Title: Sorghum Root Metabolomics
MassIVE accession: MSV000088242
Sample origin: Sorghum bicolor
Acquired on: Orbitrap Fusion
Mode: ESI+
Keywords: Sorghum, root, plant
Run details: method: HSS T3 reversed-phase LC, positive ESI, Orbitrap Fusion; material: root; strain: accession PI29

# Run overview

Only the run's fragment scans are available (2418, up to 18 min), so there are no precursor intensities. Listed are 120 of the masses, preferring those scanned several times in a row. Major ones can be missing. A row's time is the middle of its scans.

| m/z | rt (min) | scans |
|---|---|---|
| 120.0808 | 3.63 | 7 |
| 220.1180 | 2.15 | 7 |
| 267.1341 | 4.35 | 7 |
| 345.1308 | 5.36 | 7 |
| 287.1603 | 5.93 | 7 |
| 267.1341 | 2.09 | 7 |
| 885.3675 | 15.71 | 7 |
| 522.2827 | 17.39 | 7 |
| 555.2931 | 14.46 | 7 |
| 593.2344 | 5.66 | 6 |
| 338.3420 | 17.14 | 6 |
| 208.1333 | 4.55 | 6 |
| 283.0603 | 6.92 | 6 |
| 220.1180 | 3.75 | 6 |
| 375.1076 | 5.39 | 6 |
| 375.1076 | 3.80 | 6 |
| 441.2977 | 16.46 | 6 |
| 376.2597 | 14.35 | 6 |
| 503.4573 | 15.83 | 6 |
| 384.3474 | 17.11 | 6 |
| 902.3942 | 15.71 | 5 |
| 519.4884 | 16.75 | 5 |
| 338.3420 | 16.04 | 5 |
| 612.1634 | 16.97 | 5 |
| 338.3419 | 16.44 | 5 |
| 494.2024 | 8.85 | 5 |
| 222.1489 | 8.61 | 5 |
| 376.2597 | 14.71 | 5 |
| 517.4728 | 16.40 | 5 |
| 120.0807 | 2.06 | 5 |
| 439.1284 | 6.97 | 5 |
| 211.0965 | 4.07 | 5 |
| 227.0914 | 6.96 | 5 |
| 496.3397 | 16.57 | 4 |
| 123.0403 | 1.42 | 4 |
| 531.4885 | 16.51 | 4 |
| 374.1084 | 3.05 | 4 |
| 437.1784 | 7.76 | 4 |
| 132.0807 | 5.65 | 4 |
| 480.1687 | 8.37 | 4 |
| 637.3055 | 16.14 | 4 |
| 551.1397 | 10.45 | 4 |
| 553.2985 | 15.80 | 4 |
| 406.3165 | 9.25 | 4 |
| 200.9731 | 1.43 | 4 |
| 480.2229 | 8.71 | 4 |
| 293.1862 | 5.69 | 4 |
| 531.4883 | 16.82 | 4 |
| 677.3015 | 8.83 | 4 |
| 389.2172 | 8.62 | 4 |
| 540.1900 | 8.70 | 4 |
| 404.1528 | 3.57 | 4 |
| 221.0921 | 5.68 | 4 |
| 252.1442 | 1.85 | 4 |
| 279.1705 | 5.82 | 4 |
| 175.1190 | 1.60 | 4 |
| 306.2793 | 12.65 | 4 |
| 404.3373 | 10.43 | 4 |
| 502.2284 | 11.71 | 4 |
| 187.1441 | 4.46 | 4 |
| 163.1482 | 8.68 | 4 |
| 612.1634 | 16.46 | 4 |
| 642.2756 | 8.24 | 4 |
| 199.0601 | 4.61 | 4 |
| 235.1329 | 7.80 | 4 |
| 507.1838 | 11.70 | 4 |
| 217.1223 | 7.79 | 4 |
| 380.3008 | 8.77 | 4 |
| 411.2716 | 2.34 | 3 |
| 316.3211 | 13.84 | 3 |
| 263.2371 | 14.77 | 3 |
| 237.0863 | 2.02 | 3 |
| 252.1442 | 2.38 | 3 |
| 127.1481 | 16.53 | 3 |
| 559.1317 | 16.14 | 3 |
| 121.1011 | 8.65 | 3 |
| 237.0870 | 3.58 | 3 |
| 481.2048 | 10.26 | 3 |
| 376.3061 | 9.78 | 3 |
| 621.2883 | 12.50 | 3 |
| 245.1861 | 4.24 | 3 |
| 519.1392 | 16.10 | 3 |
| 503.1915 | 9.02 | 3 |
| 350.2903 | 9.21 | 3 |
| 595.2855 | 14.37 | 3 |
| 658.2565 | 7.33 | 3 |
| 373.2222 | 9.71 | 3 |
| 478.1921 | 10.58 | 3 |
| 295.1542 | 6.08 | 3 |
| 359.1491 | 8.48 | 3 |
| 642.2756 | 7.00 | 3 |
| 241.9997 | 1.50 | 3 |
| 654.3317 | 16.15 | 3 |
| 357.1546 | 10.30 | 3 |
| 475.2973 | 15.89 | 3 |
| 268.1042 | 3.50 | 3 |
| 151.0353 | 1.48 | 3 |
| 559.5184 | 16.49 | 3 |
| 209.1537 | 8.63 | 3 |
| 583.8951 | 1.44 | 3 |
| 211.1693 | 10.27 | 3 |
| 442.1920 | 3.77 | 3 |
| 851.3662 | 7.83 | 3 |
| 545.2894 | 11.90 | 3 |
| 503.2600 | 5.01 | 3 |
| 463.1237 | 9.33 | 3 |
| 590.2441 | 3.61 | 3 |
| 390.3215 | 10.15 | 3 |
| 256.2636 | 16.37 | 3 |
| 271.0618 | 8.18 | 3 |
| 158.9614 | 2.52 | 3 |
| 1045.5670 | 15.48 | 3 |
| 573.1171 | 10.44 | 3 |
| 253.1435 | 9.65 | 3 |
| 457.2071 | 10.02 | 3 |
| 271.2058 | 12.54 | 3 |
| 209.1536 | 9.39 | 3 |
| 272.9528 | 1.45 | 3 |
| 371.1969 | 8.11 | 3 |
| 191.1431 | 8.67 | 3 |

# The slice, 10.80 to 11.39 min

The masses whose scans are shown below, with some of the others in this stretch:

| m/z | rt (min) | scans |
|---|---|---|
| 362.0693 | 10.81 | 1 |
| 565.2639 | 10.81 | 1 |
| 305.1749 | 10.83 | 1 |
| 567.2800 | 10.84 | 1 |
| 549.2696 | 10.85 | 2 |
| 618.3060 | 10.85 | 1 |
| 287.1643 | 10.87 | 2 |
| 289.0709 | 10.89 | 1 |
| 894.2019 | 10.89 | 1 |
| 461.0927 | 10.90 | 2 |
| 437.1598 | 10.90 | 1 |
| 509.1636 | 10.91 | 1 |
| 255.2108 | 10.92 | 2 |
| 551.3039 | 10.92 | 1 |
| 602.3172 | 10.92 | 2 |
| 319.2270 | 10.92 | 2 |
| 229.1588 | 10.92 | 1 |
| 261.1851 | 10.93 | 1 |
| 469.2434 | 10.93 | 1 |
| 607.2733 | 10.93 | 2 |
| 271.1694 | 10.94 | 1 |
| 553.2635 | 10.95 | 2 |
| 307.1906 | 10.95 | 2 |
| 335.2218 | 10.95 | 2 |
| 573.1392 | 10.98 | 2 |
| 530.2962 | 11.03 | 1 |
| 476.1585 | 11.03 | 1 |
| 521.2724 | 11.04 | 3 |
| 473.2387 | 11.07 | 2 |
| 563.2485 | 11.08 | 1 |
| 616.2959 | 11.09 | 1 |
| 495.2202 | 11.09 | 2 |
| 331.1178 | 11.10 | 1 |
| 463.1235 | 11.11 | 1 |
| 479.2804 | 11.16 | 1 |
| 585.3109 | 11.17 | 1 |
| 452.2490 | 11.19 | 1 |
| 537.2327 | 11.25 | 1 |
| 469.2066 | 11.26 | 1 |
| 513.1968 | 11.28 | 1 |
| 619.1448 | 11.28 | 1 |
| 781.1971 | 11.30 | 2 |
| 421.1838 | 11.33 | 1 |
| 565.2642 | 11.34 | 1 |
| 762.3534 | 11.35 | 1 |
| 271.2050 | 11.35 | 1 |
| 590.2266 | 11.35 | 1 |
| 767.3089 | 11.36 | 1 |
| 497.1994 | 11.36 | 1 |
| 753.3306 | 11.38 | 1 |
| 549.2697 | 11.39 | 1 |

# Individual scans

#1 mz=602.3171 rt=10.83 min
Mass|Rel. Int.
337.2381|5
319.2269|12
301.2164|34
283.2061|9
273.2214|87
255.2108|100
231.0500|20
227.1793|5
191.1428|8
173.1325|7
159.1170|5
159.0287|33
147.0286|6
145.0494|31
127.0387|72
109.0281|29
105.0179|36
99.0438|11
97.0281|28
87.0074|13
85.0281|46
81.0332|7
C29H48NO12+; most likely C29H44O12 as [M+NH4]+. No structure assigned.
Peaks: m/z 231.0500 C9H11O7+; m/z 227.1793 C17H23+; m/z 191.1428 C13H19O+; m/z 173.1325 C13H17+; m/z 159.1170 C12H15+; m/z 159.0287 C6H7O5+; m/z 147.0286 C5H7O5+; m/z 145.0494 C6H9O4+; m/z 127.0387 C6H7O3+; m/z 109.0281 C6H5O2+; m/z 105.0179 C3H5O4+; m/z 99.0438 C5H7O2+; m/z 97.0281 C5H5O2+; m/z 87.0074 C3H3O3+; m/z 85.0281 C4H5O2+; m/z 81.0332 C5H5O+

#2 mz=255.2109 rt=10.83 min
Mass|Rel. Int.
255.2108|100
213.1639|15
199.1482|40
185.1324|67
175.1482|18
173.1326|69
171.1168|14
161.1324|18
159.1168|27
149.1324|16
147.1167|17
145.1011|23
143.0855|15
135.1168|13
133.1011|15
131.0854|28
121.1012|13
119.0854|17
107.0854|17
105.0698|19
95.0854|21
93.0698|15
Ion formula C19H27+; adduct and structure open.
Peaks: m/z 255.2108 precursor; m/z 213.1639 C16H21+ (loss of C3H6); m/z 199.1482 C15H19+ (loss of C4H8); m/z 185.1324 C14H17+ (loss of C5H10); m/z 175.1482 C13H19+ (loss of C6H8); m/z 173.1326 C13H17+ (loss of C6H10); m/z 171.1168 C13H15+ (loss of C6H12); m/z 161.1324 C12H17+ (loss of C7H10); m/z 159.1168 C12H15+ (loss of C7H12); m/z 149.1324 C11H17+; m/z 147.1167 C11H15+; m/z 145.1011 C11H13+; m/z 143.0855 C11H11+; m/z 135.1168 C10H15+; m/z 133.1011 C10H13+; m/z 131.0854 C10H11+; m/z 121.1012 C9H13+; m/z 119.0854 C9H11+; m/z 107.0854 C8H11+; m/z 105.0698 C8H9+; m/z 95.0854 C7H11+; m/z 93.0698 C7H9+

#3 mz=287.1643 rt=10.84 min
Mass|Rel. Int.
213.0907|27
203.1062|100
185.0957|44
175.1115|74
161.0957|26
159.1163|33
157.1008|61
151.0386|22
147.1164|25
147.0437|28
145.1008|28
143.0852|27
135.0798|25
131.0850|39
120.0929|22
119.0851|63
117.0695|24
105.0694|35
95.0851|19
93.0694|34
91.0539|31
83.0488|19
Ion formula C18H23O3+; adduct and structure open.
Peaks: m/z 213.0907 C14H13O2+ (loss of C4H10O); m/z 203.1062 C13H15O2+ (loss of C5H8O); m/z 185.0957 C13H13O+; m/z 175.1115 C12H15O+; m/z 161.0957 C11H13O+; m/z 159.1163 C12H15+; m/z 157.1008 C12H13+; m/z 151.0386 C8H7O3+; m/z 147.1164 C11H15+; m/z 147.0437 C9H7O2+; m/z 145.1008 C11H13+; m/z 143.0852 C11H11+; m/z 135.0798 C9H11O+; m/z 131.0850 C10H11+; m/z 120.0929 C9H12+•; m/z 119.0851 C9H11+; m/z 117.0695 C9H9+; m/z 105.0694 C8H9+; m/z 95.0851 C7H11+; m/z 93.0694 C7H9+; m/z 91.0539 C7H7+; m/z 83.0488 C5H7O+

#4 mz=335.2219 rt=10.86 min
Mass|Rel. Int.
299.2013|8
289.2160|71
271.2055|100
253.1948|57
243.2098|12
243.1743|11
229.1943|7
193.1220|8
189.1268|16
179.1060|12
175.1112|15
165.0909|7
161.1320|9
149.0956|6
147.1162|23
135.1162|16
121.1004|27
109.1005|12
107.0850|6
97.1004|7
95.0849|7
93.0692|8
Ion formula C20H31O4+; adduct and structure open.
Peaks: m/z 289.2160 C19H29O2+ (loss of CH2O2); m/z 271.2055 C19H27O+ (loss of CH2O2 + H2O); m/z 253.1948 C19H25+; m/z 243.2098 C18H27+ (loss of C2H4O4); m/z 243.1743 C17H23O+ (loss of C3H8O3); m/z 229.1943 C17H25+; m/z 193.1220 C12H17O2+; m/z 189.1268 C13H17O+; m/z 179.1060 C11H15O2+; m/z 175.1112 C12H15O+; m/z 165.0909 C10H13O2+; m/z 161.1320 C12H17+; m/z 149.0956 C10H13O+; m/z 147.1162 C11H15+; m/z 135.1162 C10H15+; m/z 121.1004 C9H13+; m/z 109.1005 C8H13+; m/z 107.0850 C8H11+; m/z 97.1004 C7H13+; m/z 95.0849 C7H11+; m/z 93.0692 C7H9+

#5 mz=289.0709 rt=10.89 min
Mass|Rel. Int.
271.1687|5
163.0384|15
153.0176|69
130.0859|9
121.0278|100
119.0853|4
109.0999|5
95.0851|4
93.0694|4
C15H13O6+; most likely C15H12O6 as [M+H]+. No structure assigned.
Peaks: m/z 163.0384 C9H7O3+; m/z 153.0176 C7H5O4+; m/z 121.0278 C7H5O2+; m/z 93.0694 C7H9+
Chance of each structure for C15H12O6 [M+H]+: 2,4,4',6-tetrahydroxydibenzoylmethane, O=C(CC(=O)c1c(O)cc(O)cc1O)c1ccc(O)cc1, p=0.26; O=C1C=C(O)C2=C(O)CC(O)(c3ccc(O)cc3)OC2=C1, p=0.15; not listed, p=0.59

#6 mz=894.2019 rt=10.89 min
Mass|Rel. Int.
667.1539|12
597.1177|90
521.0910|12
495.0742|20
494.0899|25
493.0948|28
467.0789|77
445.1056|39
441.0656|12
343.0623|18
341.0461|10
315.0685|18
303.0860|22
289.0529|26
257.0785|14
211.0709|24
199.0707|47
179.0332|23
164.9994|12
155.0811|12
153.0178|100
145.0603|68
Low-mass fragments fit 155.0811 C7H11N2O2+, 145.0603 C5H9N2O3+. No formula scored well. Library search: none.

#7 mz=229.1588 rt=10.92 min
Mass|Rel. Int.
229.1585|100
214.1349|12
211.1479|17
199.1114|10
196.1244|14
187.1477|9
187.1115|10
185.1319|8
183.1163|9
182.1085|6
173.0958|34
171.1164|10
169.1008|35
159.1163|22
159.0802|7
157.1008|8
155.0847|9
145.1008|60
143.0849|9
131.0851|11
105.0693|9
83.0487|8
Ion formula C16H21O+; adduct and structure open.
Peaks: m/z 229.1585 precursor; m/z 214.1349 C15H18O+•; m/z 211.1479 C16H19+ (loss of H2O); m/z 199.1114 C14H15O+ (loss of C2H6); m/z 196.1244 C15H16+•; m/z 187.1477 C14H19+ (loss of C2H2O); m/z 187.1115 C13H15O+ (loss of C3H6); m/z 185.1319 C14H17+ (loss of C2H4O); m/z 183.1163 C14H15+ (loss of C2H6O); m/z 182.1085 C14H14+•; m/z 173.0958 C12H13O+ (loss of C4H8); m/z 171.1164 C13H15+ (loss of C3H6O); m/z 169.1008 C13H13+ (loss of C3H8O); m/z 159.1163 C12H15+ (loss of C4H6O); m/z 159.0802 C11H11O+ (loss of C5H10); m/z 157.1008 C12H13+ (loss of C4H8O); m/z 155.0847 C12H11+ (loss of C4H10O); m/z 145.1008 C11H13+ (loss of C5H8O); m/z 143.0849 C11H11+ (loss of C5H10O); m/z 131.0851 C10H11+ (loss of C6H10O); m/z 105.0693 C8H9+; m/z 83.0487 C5H7O+

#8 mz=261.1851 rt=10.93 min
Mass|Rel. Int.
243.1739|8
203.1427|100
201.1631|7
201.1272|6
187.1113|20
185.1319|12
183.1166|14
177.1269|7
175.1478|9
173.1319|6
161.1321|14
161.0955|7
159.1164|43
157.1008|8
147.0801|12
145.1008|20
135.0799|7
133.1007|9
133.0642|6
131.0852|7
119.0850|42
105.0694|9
Ion formula C17H25O2+; adduct and structure open.
Peaks: m/z 243.1739 C17H23O+ (loss of H2O); m/z 203.1427 C14H19O+ (loss of C3H6O); m/z 201.1631 C15H21+ (loss of C2H4O2); m/z 201.1272 C14H17O+ (loss of C3H8O); m/z 187.1113 C13H15O+ (loss of C4H10O); m/z 185.1319 C14H17+ (loss of C3H8O2); m/z 183.1166 C14H15+; m/z 177.1269 C12H17O+ (loss of C5H8O); m/z 175.1478 C13H19+ (loss of C4H6O2); m/z 173.1319 C13H17+ (loss of C4H8O2); m/z 161.1321 C12H17+; m/z 161.0955 C11H13O+; m/z 159.1164 C12H15+; m/z 157.1008 C12H13+; m/z 147.0801 C10H11O+; m/z 145.1008 C11H13+; m/z 135.0799 C9H11O+; m/z 133.1007 C10H13+; m/z 133.0642 C9H9O+; m/z 131.0852 C10H11+; m/z 119.0850 C9H11+; m/z 105.0694 C8H9+

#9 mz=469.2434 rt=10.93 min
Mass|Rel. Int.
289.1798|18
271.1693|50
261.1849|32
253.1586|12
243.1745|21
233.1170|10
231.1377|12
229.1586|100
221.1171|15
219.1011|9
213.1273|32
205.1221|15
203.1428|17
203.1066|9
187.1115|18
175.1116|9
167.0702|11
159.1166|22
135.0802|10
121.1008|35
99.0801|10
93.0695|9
Ion formula C24H37O9+; adduct and structure open.
Peaks: m/z 289.1798 C18H25O3+; m/z 271.1693 C18H23O2+; m/z 261.1849 C17H25O2+; m/z 253.1586 C18H21O+; m/z 233.1170 C14H17O3+; m/z 231.1377 C15H19O2+; m/z 229.1586 C16H21O+; m/z 221.1171 C13H17O3+; m/z 219.1011 C13H15O3+; m/z 213.1273 C15H17O+; m/z 205.1221 C13H17O2+; m/z 203.1428 C14H19O+; m/z 203.1066 C13H15O2+; m/z 187.1115 C13H15O+; m/z 175.1116 C12H15O+; m/z 167.0702 C9H11O3+; m/z 159.1166 C12H15+; m/z 135.0802 C9H11O+; m/z 121.1008 C9H13+; m/z 99.0801 C6H11O+; m/z 93.0695 C7H9+

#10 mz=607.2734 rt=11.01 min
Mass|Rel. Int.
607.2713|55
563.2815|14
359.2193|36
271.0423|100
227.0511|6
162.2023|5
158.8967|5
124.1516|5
Comes out with scan 1, and together they fit one molecule, C29H44O12, as [M+NH4]+ there and [M+Na]+ here. That would make the ion C29H44NaO12+.
Peaks: m/z 607.2713 precursor; m/z 563.2815 C28H44NaO10+ (loss of CO2); m/z 359.2193 C22H31O4+; m/z 271.0423 C9H12NaO8+; m/z 227.0511 C8H12NaO6+

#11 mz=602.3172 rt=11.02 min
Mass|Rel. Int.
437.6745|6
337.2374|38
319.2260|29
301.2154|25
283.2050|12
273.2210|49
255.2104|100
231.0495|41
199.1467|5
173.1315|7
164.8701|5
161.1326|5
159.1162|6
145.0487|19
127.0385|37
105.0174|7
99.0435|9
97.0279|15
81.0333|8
C29H48NO12+; most likely C29H44O12 as [M+NH4]+. No structure assigned.
Peaks: m/z 319.2260 C20H31O3+; m/z 301.2154 C20H29O2+; m/z 283.2050 C20H27O+; m/z 273.2210 C19H29O+; m/z 255.2104 C19H27+; m/z 231.0495 C9H11O7+; m/z 199.1467 C15H19+; m/z 173.1315 C13H17+; m/z 161.1326 C12H17+; m/z 159.1162 C12H15+; m/z 145.0487 C6H9O4+; m/z 127.0385 C6H7O3+; m/z 105.0174 C3H5O4+; m/z 99.0435 C5H7O2+; m/z 97.0279 C5H5O2+; m/z 81.0333 C5H5O+

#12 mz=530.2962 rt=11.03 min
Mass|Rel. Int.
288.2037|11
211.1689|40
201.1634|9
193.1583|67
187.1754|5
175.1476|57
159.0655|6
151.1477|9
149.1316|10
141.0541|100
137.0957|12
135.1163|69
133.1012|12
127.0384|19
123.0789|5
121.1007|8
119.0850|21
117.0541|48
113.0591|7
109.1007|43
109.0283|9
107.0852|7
Best ion formula, uncertain: C26H44NO10+.
Peaks: m/z 211.1689 C13H23O2+; m/z 201.1634 C15H21+; m/z 193.1583 C13H21O+; m/z 175.1476 C13H19+; m/z 159.0655 C7H11O4+; m/z 151.1477 C11H19+; m/z 149.1316 C11H17+; m/z 141.0541 C7H9O3+; m/z 137.0957 C9H13O+; m/z 135.1163 C10H15+; m/z 133.1012 C10H13+; m/z 127.0384 C6H7O3+; m/z 121.1007 C9H13+; m/z 119.0850 C9H11+; m/z 117.0541 C5H9O3+; m/z 113.0591 C6H9O2+; m/z 109.1007 C8H13+; m/z 109.0283 C6H5O2+; m/z 107.0852 C8H11+

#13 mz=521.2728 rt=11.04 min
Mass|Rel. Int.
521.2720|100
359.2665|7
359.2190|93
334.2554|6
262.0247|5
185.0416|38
Ion formula C26H42NaO9+; adduct and structure open.
Peaks: m/z 521.2720 precursor; m/z 359.2190 C20H32NaO4+; m/z 185.0416 C6H10NaO5+

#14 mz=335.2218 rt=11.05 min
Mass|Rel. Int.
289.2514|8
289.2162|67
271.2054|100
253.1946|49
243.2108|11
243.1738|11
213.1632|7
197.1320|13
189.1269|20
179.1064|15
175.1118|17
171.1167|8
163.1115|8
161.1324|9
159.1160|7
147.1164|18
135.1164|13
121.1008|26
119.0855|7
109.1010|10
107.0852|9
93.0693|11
C20H31O4+; most likely C20H30O4 as [M+H]+. No structure assigned.
Peaks: m/z 289.2162 C19H29O2+ (loss of CH2O2); m/z 271.2054 C19H27O+ (loss of CH2O2 + H2O); m/z 253.1946 C19H25+; m/z 243.2108 C18H27+ (loss of C2H4O4); m/z 243.1738 C17H23O+ (loss of C3H8O3); m/z 213.1632 C16H21+; m/z 189.1269 C13H17O+; m/z 179.1064 C11H15O2+; m/z 175.1118 C12H15O+; m/z 171.1167 C13H15+; m/z 163.1115 C11H15O+; m/z 161.1324 C12H17+; m/z 159.1160 C12H15+; m/z 147.1164 C11H15+; m/z 135.1164 C10H15+; m/z 121.1008 C9H13+; m/z 119.0855 C9H11+; m/z 109.1010 C8H13+; m/z 107.0852 C8H11+; m/z 93.0693 C7H9+
Chance of each structure for C20H30O4 [M+H]+: C=CC1(C)CC(O)C2(CCC3C(C)(C(=O)O)CCCC3(C)C2=O)C1, p=0.05; 8alpha-8-Hydroxy-12-oxo-13-abieten-18-oic acid, CC(C)C1=CC2(O)CCC3C(C)(C(=O)O)CCCC3(C)C2CC1=O, p=0.05; CC1C(=O)C23CCC4C(C)(C(=O)O)CCCC4(C)C2(O)CCC1C3, p=0.04; not listed, p=0.86

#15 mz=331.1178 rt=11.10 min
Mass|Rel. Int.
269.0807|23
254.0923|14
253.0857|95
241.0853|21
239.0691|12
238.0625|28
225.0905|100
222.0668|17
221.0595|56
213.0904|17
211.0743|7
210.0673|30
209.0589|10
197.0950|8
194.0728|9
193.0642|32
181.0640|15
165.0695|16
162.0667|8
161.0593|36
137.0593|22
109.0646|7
C18H19O6+; most likely C18H18O6 as [M+H]+. No structure assigned.
Peaks: m/z 269.0807 C16H13O4+ (loss of C2H6O2); m/z 254.0923 C16H14O3+•; m/z 253.0857 C16H13O3+ (loss of C2H6O3); m/z 241.0853 C15H13O3+ (loss of C3H6O3); m/z 239.0691 C15H11O3+ (loss of C3H8O3); m/z 238.0625 C15H10O3+•; m/z 225.0905 C15H13O2+; m/z 222.0668 C15H10O2+•; m/z 221.0595 C15H9O2+; m/z 213.0904 C14H13O2+; m/z 211.0743 C14H11O2+; m/z 210.0673 C14H10O2+•; m/z 209.0589 C14H9O2+; m/z 197.0950 C14H13O+; m/z 193.0642 C14H9O+; m/z 181.0640 C13H9O+; m/z 165.0695 C13H9+; m/z 161.0593 C10H9O2+; m/z 137.0593 C8H9O2+; m/z 109.0646 C7H9O+
Chance of each structure for C18H18O6 [M+H]+: Ficusal, COc1cc(C2Oc3c(OC)cc(C=O)cc3C2CO)ccc1O, p=0.34; COc1cc(O)cc(C2Oc3c(OC)cc(C=O)cc3C2CO)c1, p=0.05; 3,4-bis(4-hydroxy-3-methoxyphenyl)oxolan-2-one, COc1cc(C2COC(=O)C2c2ccc(O)c(OC)c2)ccc1O, p=0.05; not listed, p=0.56

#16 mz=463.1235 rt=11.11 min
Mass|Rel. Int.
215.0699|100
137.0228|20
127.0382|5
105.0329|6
Ion formula C22H23O11+; adduct and structure open. Likely class: Benzene and substituted derivatives.
Peaks: m/z 215.0699 C13H11O3+; m/z 137.0228 C7H5O3+; m/z 127.0382 C6H7O3+; m/z 105.0329 C7H5O+

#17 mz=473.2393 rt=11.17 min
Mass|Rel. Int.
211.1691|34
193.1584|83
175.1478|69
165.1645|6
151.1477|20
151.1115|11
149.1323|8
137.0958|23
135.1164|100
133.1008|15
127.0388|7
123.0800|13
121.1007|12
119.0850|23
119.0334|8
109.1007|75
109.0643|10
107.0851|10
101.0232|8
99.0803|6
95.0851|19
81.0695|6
Ion formula C23H37O10+; adduct and structure open.
Peaks: m/z 211.1691 C13H23O2+; m/z 193.1584 C13H21O+; m/z 175.1478 C13H19+; m/z 151.1477 C11H19+; m/z 151.1115 C10H15O+; m/z 149.1323 C11H17+; m/z 137.0958 C9H13O+; m/z 135.1164 C10H15+; m/z 133.1008 C10H13+; m/z 127.0388 C6H7O3+; m/z 123.0800 C8H11O+; m/z 121.1007 C9H13+; m/z 119.0850 C9H11+; m/z 119.0334 C4H7O4+; m/z 109.1007 C8H13+; m/z 109.0643 C7H9O+; m/z 107.0851 C8H11+; m/z 101.0232 C4H5O3+; m/z 99.0803 C6H11O+; m/z 95.0851 C7H11+; m/z 81.0695 C6H9+

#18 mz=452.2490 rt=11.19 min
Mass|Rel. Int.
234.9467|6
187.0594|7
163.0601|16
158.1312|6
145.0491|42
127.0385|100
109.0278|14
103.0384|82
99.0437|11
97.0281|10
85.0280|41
C20H38NO10+; most likely C20H34O10 as [M+NH4]+. No structure assigned.
Peaks: m/z 187.0594 C8H11O5+; m/z 163.0601 C6H11O5+; m/z 145.0491 C6H9O4+; m/z 127.0385 C6H7O3+; m/z 109.0278 C6H5O2+; m/z 103.0384 C4H7O3+; m/z 99.0437 C5H7O2+; m/z 97.0281 C5H5O2+; m/z 85.0280 C4H5O2+
Chance of each structure for C20H34O10 [M+NH4]+: C=CC(CCCCC)OC1OC(COC(=O)CC(C)(O)CC(=O)O)C(O)C(O)C1O (in silico), p=0.16; not listed, p=0.84

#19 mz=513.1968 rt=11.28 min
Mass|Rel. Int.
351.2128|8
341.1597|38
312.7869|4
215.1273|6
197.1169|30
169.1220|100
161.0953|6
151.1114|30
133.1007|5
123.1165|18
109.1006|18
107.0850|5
Best ion formula, uncertain: C24H33O12+.
Peaks: m/z 215.1273 C11H19O4+; m/z 197.1169 C11H17O3+; m/z 169.1220 C10H17O2+; m/z 161.0953 C11H13O+; m/z 151.1114 C10H15O+; m/z 133.1007 C10H13+; m/z 123.1165 C9H15+; m/z 109.1006 C8H13+; m/z 107.0850 C8H11+

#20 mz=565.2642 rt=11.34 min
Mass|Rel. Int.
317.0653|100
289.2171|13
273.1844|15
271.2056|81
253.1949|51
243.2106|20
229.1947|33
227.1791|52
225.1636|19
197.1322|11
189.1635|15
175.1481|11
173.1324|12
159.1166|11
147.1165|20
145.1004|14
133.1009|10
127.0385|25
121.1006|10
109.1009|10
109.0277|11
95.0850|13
Ion formula C29H41O11+; adduct and structure open.
Peaks: m/z 317.0653 C16H13O7+; m/z 273.1844 C18H25O2+; m/z 271.2056 C19H27O+; m/z 253.1949 C19H25+; m/z 243.2106 C18H27+; m/z 229.1947 C17H25+; m/z 227.1791 C17H23+; m/z 225.1636 C17H21+; m/z 197.1322 C15H17+; m/z 189.1635 C14H21+; m/z 175.1481 C13H19+; m/z 173.1324 C13H17+; m/z 159.1166 C12H15+; m/z 147.1165 C11H15+; m/z 145.1004 C11H13+; m/z 133.1009 C10H13+; m/z 127.0385 C6H7O3+; m/z 121.1006 C9H13+; m/z 109.1009 C8H13+; m/z 109.0277 C6H5O2+; m/z 95.0850 C7H11+

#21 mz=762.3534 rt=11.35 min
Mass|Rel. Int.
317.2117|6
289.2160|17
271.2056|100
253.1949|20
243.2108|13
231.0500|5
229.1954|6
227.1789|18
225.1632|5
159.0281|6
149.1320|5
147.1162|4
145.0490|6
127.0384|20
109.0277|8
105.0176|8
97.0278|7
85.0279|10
C35H56NO17+; most likely C35H52O17 as [M+NH4]+. No structure assigned.
Peaks: m/z 289.2160 C19H29O2+; m/z 271.2056 C19H27O+; m/z 253.1949 C19H25+; m/z 243.2108 C18H27+; m/z 231.0500 C9H11O7+; m/z 227.1789 C17H23+; m/z 225.1632 C17H21+; m/z 159.0281 C6H7O5+; m/z 149.1320 C11H17+; m/z 147.1162 C11H15+; m/z 145.0490 C6H9O4+; m/z 127.0384 C6H7O3+; m/z 109.0277 C6H5O2+; m/z 105.0176 C3H5O4+; m/z 97.0278 C5H5O2+; m/z 85.0279 C4H5O2+

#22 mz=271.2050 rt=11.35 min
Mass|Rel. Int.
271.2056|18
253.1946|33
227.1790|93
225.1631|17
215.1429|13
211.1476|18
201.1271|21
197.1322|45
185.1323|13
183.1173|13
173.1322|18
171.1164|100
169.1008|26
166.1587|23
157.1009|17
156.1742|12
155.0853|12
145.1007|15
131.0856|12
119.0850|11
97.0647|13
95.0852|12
Ion formula C19H27O+; adduct and structure open.
Peaks: m/z 271.2056 precursor; m/z 253.1946 C19H25+ (loss of H2O); m/z 227.1790 C17H23+ (loss of C2H4O); m/z 225.1631 C17H21+ (loss of C2H6O); m/z 215.1429 C15H19O+ (loss of C4H8); m/z 211.1476 C16H19+ (loss of C3H8O); m/z 201.1271 C14H17O+ (loss of C5H10); m/z 197.1322 C15H17+ (loss of C4H10O); m/z 185.1323 C14H17+ (loss of C5H10O); m/z 173.1322 C13H17+ (loss of C6H10O); m/z 171.1164 C13H15+; m/z 169.1008 C13H13+; m/z 157.1009 C12H13+; m/z 155.0853 C12H11+; m/z 145.1007 C11H13+; m/z 131.0856 C10H11+; m/z 119.0850 C9H11+; m/z 97.0647 C6H9O+; m/z 95.0852 C7H11+

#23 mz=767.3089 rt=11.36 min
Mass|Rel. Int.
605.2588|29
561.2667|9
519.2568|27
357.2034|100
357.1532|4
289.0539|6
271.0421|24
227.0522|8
Comes out with scan 21, and the two masses fit one molecule, C35H52O17, as [M+NH4]+ there and [M+Na]+ here. So this ion is probably C35H52NaO17+.
Peaks: m/z 519.2568 C28H39O9+; m/z 357.2034 C20H30NaO4+; m/z 357.1532 C17H25O8+; m/z 289.0539 C11H13O9+; m/z 271.0421 C9H12NaO8+; m/z 227.0522 C8H12NaO6+

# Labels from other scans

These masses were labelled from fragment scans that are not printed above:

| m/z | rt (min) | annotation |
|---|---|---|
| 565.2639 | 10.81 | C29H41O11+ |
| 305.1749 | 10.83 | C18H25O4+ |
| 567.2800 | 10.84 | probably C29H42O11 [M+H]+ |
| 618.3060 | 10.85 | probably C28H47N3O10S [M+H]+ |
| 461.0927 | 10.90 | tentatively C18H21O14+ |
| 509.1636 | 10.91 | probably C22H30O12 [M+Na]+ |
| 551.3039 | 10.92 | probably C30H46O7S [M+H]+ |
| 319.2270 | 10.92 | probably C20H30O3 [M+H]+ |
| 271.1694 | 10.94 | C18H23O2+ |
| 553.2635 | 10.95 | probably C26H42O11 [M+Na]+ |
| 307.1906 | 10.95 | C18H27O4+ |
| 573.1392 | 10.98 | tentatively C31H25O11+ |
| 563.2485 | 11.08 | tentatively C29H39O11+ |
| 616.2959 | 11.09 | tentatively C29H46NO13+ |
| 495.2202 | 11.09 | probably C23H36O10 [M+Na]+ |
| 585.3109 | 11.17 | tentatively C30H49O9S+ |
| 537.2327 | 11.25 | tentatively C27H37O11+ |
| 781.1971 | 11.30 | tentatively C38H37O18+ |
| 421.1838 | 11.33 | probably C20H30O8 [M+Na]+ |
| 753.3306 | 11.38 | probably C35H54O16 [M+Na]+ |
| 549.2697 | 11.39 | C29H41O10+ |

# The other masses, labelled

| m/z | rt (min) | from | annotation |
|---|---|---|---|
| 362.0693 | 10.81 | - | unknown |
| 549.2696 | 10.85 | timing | probably [M+H-H2O]+ of the molecule that gives 567.2800 (C29H42O11) |
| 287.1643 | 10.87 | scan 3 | C18H23O3+ |
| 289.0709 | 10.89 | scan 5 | probably C15H12O6 [M+H]+ |
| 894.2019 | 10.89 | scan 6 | unknown |
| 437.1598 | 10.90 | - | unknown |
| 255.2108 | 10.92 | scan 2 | C19H27+ |
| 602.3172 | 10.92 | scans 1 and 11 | probably C29H44O12 [M+NH4]+ |
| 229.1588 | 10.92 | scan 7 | C16H21O+ |
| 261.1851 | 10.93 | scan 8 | C17H25O2+ |
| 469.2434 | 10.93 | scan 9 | C24H37O9+ |
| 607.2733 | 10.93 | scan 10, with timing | probably [M+Na]+ of the molecule that gives 602.3172 (C29H44O12) |
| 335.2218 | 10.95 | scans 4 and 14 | probably C20H30O4 [M+H]+ |
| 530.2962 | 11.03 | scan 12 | tentatively C26H44NO10+ |
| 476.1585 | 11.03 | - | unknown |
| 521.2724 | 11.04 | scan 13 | C26H42NaO9+ |
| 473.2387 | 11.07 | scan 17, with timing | probably [M+H]+ of the molecule that gives 495.2202 (C23H36O10) |
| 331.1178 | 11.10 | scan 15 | probably C18H18O6 [M+H]+ |
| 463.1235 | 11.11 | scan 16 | C22H23O11+ |
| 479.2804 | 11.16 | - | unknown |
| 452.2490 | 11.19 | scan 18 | probably C20H34O10 [M+NH4]+ |
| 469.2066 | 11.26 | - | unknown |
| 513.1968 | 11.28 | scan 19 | tentatively C24H33O12+ |
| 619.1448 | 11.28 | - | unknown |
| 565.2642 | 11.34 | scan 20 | C29H41O11+ |
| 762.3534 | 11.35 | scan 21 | probably C35H52O17 [M+NH4]+ |
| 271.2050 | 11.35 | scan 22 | C19H27O+ |
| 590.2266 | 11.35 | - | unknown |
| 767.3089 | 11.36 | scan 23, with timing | probably [M+Na]+ of the molecule that gives 762.3534 (C35H52O17) |
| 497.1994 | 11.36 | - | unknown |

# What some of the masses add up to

- At 10.84 min, 2 masses probably come from one molecule, C29H42O11: 567.2800 [M+H]+ and 549.2696 [M+H-H2O]+.
- At 10.92 min, 2 masses probably come from one molecule, C29H44O12: 602.3172 [M+NH4]+ and 607.2733 [M+Na]+.
- At 11.09 min, 2 masses probably come from one molecule, C23H36O10: 495.2202 [M+Na]+ and 473.2387 [M+H]+.
- At 11.35 min, 2 masses probably come from one molecule, C35H52O17: 762.3534 [M+NH4]+ and 767.3089 [M+Na]+.